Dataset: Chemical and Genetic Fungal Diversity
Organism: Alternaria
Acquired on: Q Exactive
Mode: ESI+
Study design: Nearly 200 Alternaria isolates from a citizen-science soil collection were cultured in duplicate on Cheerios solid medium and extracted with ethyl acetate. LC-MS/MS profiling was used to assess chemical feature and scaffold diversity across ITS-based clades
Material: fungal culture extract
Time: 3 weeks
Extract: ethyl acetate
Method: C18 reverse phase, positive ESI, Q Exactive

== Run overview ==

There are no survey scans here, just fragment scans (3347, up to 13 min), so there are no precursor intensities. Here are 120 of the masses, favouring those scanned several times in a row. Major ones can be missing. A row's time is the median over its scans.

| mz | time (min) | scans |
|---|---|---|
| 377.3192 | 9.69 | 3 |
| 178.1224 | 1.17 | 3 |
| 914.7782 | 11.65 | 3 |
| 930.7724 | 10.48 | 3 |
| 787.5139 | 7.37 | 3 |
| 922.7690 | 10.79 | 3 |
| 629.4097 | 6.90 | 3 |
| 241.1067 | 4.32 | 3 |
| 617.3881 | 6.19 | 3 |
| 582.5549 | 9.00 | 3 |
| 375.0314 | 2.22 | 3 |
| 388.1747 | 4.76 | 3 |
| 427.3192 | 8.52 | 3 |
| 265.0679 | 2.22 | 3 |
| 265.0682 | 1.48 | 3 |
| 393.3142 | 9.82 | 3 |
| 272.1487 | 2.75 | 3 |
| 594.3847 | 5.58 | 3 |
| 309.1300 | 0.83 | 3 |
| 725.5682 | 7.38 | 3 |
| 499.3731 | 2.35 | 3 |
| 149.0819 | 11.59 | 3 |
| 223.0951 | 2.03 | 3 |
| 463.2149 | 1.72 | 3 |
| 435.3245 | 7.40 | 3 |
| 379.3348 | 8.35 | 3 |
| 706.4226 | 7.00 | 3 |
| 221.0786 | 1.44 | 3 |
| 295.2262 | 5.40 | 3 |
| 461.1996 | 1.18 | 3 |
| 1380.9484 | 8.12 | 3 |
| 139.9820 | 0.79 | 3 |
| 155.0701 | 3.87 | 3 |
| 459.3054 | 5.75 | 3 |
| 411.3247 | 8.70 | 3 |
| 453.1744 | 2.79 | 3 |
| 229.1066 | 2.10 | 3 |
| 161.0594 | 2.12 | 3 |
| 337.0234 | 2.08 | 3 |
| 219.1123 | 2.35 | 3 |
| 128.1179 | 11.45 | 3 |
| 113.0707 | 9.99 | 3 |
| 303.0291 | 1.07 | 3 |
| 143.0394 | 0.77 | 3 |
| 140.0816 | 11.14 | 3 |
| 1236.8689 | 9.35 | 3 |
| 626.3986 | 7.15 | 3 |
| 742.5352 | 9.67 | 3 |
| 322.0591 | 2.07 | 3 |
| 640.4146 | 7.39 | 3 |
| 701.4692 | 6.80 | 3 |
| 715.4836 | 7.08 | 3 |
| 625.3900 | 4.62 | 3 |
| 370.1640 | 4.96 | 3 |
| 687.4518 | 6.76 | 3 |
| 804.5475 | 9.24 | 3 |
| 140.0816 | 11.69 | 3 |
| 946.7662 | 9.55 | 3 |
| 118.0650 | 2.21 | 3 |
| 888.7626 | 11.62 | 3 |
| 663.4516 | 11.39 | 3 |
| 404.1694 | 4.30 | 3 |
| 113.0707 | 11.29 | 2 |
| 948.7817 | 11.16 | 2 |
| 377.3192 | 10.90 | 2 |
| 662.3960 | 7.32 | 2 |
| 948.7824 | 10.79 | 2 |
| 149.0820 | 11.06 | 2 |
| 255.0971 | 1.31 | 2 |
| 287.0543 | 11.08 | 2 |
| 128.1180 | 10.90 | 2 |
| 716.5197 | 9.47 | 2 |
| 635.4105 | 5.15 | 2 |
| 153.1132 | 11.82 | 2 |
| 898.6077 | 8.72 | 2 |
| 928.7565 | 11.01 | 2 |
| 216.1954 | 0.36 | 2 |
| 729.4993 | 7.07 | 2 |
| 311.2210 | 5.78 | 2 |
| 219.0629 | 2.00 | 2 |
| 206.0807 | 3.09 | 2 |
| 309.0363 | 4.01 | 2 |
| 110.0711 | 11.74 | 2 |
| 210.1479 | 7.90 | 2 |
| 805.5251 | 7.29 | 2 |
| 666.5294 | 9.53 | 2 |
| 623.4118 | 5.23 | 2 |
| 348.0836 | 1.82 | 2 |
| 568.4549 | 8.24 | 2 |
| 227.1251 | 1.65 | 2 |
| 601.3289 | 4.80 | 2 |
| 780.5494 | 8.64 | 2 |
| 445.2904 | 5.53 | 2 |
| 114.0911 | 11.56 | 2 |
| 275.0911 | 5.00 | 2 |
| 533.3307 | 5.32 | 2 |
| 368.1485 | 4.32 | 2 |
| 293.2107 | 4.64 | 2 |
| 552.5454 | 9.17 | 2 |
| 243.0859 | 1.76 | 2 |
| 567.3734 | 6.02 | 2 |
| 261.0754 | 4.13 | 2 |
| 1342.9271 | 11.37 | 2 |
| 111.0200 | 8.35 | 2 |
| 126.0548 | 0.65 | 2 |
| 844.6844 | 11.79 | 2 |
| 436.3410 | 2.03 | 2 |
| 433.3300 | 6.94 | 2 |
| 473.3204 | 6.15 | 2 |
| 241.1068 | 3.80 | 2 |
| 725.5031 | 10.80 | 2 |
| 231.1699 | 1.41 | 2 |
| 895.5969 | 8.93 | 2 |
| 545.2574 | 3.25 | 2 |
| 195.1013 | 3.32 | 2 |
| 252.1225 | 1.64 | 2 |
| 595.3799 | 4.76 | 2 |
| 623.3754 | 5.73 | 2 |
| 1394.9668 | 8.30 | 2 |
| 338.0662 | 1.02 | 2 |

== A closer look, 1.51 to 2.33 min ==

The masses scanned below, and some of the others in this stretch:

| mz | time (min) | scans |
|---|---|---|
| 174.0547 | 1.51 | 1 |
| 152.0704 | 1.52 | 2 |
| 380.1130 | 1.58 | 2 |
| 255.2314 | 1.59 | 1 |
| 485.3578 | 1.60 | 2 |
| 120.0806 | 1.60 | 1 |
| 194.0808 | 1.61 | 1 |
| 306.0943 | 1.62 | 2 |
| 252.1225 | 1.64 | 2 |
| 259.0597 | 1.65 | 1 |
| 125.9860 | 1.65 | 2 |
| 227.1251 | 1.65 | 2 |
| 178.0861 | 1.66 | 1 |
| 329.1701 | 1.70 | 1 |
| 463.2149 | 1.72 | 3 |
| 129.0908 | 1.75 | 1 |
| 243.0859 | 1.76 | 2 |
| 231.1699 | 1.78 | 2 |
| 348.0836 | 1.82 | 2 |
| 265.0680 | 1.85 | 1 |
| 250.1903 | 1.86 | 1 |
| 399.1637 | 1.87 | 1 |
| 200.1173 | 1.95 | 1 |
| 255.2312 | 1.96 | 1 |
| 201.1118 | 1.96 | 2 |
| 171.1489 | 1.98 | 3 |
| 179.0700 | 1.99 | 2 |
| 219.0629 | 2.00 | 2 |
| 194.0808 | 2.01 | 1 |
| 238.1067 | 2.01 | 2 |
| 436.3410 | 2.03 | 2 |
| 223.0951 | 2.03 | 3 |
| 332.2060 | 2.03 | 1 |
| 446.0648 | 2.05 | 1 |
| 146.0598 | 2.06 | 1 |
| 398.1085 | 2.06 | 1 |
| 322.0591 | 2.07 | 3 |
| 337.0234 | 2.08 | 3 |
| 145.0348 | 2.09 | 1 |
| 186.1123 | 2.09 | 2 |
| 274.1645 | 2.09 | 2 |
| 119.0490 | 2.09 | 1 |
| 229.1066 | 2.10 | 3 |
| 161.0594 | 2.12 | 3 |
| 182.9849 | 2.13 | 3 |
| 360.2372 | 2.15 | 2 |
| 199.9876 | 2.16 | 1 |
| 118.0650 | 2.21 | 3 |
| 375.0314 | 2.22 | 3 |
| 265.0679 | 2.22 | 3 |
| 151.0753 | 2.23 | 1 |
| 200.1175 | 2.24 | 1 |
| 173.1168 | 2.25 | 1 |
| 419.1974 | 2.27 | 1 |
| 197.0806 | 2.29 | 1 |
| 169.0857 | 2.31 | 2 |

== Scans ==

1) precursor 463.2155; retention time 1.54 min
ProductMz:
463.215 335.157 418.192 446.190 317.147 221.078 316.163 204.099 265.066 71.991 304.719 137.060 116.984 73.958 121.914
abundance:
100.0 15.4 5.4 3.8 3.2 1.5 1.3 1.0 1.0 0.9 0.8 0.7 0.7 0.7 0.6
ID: Mass differences fit NH3 to 446.190. Formula candidates: C20H32N4NaO7+ 0.21.

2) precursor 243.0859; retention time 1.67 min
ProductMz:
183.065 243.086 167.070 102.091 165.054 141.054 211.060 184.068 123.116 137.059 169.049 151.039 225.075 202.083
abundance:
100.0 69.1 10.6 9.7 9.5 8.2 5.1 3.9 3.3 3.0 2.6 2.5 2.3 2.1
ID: The ion is C11H15O6+.
Assigned peaks:
- 141.054 = C7H9O3+
- 165.054 = C9H9O3+ (C2H6O3 lost)
- 167.070 = C9H11O3+ (C2H4O3 lost)
- 183.065 = C9H11O4+ (C2H4O2 lost)
- 211.060 = C10H11O5+ (CH4O lost)
- 243.086 = C11H15O6+ (precursor)

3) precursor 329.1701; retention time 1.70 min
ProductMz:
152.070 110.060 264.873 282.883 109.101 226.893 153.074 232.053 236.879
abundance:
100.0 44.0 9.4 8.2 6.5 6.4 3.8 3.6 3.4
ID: The ion is C15H25N2O6+.
Assigned peaks:
- 109.101 = C8H13+
- 110.060 = C6H8NO+
- 152.070 = C8H10NO2+

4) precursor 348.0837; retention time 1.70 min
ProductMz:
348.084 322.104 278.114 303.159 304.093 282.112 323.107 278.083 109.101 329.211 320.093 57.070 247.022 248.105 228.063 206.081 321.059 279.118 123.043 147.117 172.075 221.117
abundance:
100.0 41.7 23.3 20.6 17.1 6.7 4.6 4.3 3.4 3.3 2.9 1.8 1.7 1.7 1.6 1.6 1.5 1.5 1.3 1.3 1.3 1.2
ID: Mass differences fit CO2 to 304.093. By mass alone: 109.101 C8H13+.

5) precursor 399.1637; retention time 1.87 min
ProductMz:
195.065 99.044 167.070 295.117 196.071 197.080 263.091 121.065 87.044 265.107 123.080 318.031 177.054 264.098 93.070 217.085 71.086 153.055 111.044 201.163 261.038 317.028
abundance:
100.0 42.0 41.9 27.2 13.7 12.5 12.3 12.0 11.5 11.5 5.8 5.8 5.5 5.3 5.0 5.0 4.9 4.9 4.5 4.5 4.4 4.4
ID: Formula candidates: C19H27O9+ 0.89. If right, neutral C19H26O9, [M+H]+. Assuming C19H27O9+: fragment formulas: 295.117 C15H19O6+, 265.107 C14H17O5+, 263.091 C14H15O5+, 217.085 C13H13O3+, 201.163 C15H21+, 197.080 C10H13O4+, 195.065 C10H11O4+, 177.054 C10H9O3+, 167.070 C9H11O3+, 153.055 C8H9O3+, 123.080 C8H11O+, 121.065 C8H9O+, 111.044 C6H7O2+, 99.044 C5H7O2+, 93.070 C7H9+, 87.044 C4H7O2+, 71.086 C5H11+.

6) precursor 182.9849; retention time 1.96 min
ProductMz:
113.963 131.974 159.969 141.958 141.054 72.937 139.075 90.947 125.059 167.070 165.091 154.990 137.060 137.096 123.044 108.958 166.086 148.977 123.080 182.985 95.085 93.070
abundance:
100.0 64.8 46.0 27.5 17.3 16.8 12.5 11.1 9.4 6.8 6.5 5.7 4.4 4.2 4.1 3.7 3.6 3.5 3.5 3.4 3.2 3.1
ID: Likely inorganic or metal-containing ion.

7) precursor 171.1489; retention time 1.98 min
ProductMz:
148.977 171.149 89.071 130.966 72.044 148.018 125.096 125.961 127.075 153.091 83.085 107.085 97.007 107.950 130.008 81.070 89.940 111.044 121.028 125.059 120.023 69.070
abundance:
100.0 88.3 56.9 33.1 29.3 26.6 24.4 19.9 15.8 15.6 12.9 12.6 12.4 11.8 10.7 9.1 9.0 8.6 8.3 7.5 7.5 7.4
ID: Ion formula probably C9H19N2O+.

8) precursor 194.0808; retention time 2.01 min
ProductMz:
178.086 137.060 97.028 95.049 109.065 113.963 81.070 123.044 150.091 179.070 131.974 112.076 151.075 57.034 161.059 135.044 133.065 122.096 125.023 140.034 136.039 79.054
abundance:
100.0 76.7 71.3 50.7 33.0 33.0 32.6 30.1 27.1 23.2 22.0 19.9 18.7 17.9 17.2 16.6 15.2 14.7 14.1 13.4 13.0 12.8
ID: The ion is C10H12NO3+.
Assigned peaks:
- 57.034 = C3H5O+
- 79.054 = C6H7+
- 81.070 = C6H9+
- 95.049 = C6H7O+ (C4H5NO2 lost)
- 97.028 = C5H5O2+ (C5H7NO lost)
- 109.065 = C7H9O+ (C3H3NO2 lost)
- 112.076 = C6H10NO+ (C4H2O2 lost)
- 122.096 = C8H12N+ (C2O3 lost)
- 123.044 = C7H7O2+ (C3H5NO lost)
- 125.023 = C6H5O3+ (C4H7N lost)
- 133.065 = C9H9O+ (CH3NO2 lost)
- 135.044 = C8H7O2+ (C2H5NO lost)
- 136.039 = C7H6NO2+ (C3H6O lost)
- 137.060 = C8H9O2+ (C2H3NO lost)
- 140.034 = C6H6NO3+ (C4H6 lost)
- 150.091 = C9H12NO+ (CO2 lost)
- 151.075 = C9H11O2+ (HNCO lost)

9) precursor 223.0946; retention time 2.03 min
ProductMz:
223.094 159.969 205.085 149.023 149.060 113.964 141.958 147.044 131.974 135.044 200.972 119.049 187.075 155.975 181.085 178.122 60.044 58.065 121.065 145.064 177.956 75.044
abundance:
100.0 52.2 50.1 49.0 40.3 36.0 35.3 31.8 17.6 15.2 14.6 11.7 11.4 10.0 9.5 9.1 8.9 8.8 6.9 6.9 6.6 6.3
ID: Mass differences fit H2O to 205.085. By mass alone: 121.065 C8H9O+, 75.044 C3H7O2+, 60.044 C2H6NO+, 58.065 C3H8N+.

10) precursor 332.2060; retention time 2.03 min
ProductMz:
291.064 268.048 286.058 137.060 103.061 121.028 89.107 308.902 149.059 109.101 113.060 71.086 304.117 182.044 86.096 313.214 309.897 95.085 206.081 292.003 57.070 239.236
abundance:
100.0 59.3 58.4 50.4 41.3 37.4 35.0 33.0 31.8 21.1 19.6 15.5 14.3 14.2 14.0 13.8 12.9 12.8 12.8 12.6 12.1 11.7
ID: Ion formula probably C16H30NO6+. A better scan would help confirm this.

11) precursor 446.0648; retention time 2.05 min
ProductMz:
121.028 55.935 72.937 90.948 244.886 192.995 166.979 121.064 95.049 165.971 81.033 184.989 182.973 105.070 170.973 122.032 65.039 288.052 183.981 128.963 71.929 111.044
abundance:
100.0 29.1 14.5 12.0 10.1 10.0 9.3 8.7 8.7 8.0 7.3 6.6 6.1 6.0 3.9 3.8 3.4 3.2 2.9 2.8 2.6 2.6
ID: By mass alone: 121.064 C8H9O+, 105.070 C8H9+, 95.049 C6H7O+, 81.033 C5H5O+. Formula candidates: C19H16N3O8S+ 0.15.

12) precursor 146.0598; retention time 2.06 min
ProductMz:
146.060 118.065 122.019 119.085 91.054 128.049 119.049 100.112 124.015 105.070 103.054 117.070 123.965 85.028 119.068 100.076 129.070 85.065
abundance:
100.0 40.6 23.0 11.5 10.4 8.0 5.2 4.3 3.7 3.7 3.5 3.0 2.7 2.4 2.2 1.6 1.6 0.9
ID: Ion formula probably C9H8NO+.
Assigned peaks:
- 91.054 = C7H7+ (C2HNO lost)
- 103.054 = C8H7+ (HNCO lost)
- 118.065 = C8H8N+ (CO lost)
- 119.049 = C8H7O+ (HCN lost)
- 128.049 = C9H6N+ (H2O lost)
- 146.060 = C9H8NO+ (precursor)

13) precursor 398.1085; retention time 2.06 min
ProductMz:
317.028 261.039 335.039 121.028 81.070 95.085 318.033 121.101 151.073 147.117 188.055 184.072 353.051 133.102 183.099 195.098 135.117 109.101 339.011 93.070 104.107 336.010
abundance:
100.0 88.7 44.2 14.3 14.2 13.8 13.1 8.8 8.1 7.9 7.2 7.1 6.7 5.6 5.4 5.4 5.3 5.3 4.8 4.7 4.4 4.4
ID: By mass alone: 147.117 C11H15+, 135.117 C10H15+, 121.101 C9H13+, 109.101 C8H13+, 95.085 C7H11+, 81.070 C6H9+. Formula candidates: C12H25NNaO10S+ 0.14.

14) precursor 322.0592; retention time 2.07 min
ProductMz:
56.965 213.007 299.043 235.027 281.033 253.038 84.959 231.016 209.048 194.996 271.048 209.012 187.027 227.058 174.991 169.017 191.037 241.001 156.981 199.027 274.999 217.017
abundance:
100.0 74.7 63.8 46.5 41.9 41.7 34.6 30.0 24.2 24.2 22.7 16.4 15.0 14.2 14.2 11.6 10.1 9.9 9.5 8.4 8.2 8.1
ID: Reads as calcium adduct ion (CaC13H16NO6+).

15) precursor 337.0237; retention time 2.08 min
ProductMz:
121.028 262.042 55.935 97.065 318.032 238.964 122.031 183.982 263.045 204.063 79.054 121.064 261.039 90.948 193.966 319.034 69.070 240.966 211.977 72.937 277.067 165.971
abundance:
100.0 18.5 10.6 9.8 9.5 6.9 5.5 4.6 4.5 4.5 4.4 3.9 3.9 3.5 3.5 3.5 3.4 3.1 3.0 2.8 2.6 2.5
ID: Reads as iron adduct ion (FeC13H15NO6+). A better scan would help confirm this.

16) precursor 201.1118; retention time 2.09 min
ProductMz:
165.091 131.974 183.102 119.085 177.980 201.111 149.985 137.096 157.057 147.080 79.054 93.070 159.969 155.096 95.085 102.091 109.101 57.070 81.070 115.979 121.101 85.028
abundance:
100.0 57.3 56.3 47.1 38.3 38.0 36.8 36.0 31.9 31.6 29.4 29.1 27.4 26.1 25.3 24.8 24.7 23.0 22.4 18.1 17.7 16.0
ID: Ion C10H17O4+, likely [M+H]+ of C10H16O4; structure open.
Assigned peaks:
- 57.070 = C4H9+
- 79.054 = C6H7+
- 81.070 = C6H9+
- 85.028 = C4H5O2+
- 93.070 = C7H9+
- 95.085 = C7H11+
- 109.101 = C8H13+ (C2H4O4 lost)
- 119.085 = C9H11+
- 121.101 = C9H13+ (CH4O4 lost)
- 137.096 = C9H13O+ (CH2O2 + H2O lost)
- 147.080 = C10H11O+ (3 H2O lost)
- 165.091 = C10H13O2+ (2 H2O lost)
- 201.111 = C10H17O4+ (precursor)

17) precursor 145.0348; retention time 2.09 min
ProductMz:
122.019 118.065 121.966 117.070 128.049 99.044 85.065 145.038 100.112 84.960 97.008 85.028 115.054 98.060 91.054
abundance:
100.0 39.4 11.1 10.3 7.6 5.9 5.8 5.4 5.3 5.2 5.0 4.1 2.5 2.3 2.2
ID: By mass alone: 99.044 C5H7O2+.

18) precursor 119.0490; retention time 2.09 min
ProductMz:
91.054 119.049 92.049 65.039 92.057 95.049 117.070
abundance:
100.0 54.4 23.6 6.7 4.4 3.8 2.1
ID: The ion is C8H7O+.
Assigned peaks:
- 65.039 = C5H5+ (C3H2O lost)
- 91.054 = C7H7+ (CO lost)
- 119.049 = C8H7O+ (precursor)

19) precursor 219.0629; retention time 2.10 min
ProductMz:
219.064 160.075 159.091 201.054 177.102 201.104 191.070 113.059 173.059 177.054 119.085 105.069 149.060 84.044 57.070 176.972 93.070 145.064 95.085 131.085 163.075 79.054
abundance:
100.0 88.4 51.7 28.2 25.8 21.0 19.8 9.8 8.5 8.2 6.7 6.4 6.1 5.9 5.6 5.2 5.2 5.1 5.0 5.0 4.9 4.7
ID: Ion formula probably C12H11O4+.

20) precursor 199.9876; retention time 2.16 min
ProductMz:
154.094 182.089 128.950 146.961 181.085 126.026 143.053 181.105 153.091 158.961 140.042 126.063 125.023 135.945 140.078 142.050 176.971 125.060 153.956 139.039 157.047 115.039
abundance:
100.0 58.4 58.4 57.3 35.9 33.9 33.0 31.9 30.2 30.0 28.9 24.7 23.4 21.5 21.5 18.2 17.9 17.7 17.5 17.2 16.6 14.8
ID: Reads as iron adduct ion (FeC5H8N2O3+). A better scan would help confirm this.

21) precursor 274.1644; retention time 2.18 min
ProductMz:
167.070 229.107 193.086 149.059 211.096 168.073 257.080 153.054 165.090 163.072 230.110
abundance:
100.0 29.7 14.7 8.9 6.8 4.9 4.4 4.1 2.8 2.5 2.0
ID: Ion C13H24NO5+, likely [M+NH4]+ of C13H20O5; structure open. Much of the strong signal is not assigned to this ion.

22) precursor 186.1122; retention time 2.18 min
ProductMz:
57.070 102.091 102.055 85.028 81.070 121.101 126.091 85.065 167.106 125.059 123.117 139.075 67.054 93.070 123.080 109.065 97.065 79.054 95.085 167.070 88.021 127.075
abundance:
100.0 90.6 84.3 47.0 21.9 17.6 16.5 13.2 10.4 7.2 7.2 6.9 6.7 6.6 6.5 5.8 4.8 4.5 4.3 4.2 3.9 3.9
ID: Ion C9H16NO3+, likely [M+H]+ of C9H15NO3; structure open.
Ranked candidates for C9H15NO3 [M+H]+:
- CC(=O)CC(=O)NC(=O)CC(C)C (in silico), p=7%
- 2-methyl-N-(3-oxobutanoyl)butanamide, CCC(C)C(=O)NC(=O)CC(C)=O, p=6%
- N-(3-oxobutanoyl)pentanamide, CCCCC(=O)NC(=O)CC(C)=O, p=4%
- none of these, p=83%
Assigned peaks:
- 57.070 = C4H9+
- 67.054 = C5H7+
- 79.054 = C6H7+
- 81.070 = C6H9+
- 85.028 = C4H5O2+
- 85.065 = C5H9O+
- 93.070 = C7H9+ (C2H7NO3 lost)
- 95.085 = C7H11+ (C2H5NO3 lost)
- 97.065 = C6H9O+ (C3H7NO2 lost)
- 102.055 = C4H8NO2+ (C5H8O lost)
- 102.091 = C5H12NO+ (C4H4O2 lost)
- 109.065 = C7H9O+ (C2H7NO2 lost)
- 123.080 = C8H11O+ (CH5NO2 lost)
- 125.059 = C7H9O2+ (C2H7NO lost)
- 126.091 = C7H12NO+ (C2H4O2 lost)
- 139.075 = C8H11O2+ (CH5NO lost)

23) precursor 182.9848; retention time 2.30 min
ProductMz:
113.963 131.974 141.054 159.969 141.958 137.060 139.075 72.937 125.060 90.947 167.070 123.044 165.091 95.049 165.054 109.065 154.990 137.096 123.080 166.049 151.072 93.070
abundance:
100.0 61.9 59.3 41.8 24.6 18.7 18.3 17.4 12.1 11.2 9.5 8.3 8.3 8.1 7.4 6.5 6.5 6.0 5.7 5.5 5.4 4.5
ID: Reads as iron adduct ion (FeC5H7N2O2+).

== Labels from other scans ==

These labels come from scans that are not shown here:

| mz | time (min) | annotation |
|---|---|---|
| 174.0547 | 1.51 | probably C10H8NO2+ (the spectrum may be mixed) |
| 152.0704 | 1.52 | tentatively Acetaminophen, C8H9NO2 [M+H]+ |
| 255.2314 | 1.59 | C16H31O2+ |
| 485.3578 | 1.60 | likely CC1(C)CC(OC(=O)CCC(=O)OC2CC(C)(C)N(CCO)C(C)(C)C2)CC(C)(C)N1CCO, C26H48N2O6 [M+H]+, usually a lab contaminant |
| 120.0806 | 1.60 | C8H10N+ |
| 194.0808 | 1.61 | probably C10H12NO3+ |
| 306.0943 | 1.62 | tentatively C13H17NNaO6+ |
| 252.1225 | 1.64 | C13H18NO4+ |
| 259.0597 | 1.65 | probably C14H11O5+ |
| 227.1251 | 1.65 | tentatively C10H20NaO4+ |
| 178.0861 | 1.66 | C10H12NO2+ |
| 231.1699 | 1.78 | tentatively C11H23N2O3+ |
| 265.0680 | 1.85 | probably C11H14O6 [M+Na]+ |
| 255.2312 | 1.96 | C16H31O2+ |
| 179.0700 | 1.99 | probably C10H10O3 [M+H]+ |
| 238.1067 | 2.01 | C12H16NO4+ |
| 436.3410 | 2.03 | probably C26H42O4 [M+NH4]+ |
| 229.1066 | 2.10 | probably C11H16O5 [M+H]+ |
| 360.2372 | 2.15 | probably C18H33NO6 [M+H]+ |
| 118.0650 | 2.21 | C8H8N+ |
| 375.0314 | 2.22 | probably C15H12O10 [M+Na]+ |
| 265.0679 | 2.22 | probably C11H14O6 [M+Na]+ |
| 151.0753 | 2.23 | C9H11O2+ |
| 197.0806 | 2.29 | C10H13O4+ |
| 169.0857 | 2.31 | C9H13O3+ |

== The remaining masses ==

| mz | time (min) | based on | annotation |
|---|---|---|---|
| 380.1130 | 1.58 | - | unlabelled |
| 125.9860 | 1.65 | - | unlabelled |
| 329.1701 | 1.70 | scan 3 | C15H25N2O6+ |
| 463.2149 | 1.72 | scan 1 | unlabelled |
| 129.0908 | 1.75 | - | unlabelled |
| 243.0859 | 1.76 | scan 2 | C11H15O6+ |
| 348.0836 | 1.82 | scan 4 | unlabelled |
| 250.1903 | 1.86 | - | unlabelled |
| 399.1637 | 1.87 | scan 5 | unlabelled |
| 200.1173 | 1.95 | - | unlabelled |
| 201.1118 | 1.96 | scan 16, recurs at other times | probably C10H16O4 [M+H]+ (perhaps background, or a peak's tail) |
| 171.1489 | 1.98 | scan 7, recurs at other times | tentatively C9H19N2O+ (perhaps background, or a peak's tail) |
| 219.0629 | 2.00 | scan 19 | tentatively C12H11O4+ |
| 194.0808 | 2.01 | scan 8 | C10H12NO3+ |
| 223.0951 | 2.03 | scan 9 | unlabelled |
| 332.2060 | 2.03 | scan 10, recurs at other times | tentatively C16H30NO6+ (perhaps background, or a peak's tail) |
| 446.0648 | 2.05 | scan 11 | unlabelled |
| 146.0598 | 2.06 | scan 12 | tentatively C9H8NO+ |
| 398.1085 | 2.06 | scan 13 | unlabelled |
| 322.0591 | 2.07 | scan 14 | probably a calcium adduct ion |
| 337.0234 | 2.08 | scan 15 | probably an iron adduct ion |
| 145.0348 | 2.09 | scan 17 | unlabelled |
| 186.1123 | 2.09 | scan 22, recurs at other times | probably C9H15NO3 [M+H]+ (perhaps background, or a peak's tail) |
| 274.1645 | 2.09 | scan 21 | probably C13H20O5 [M+NH4]+ (the spectrum may be mixed) |
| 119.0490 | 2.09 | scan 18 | C8H7O+ |
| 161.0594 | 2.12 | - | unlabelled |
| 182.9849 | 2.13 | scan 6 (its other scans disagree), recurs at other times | probably an inorganic or metal-containing ion (perhaps background, or a peak's tail) |
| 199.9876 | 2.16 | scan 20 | probably an iron adduct ion |
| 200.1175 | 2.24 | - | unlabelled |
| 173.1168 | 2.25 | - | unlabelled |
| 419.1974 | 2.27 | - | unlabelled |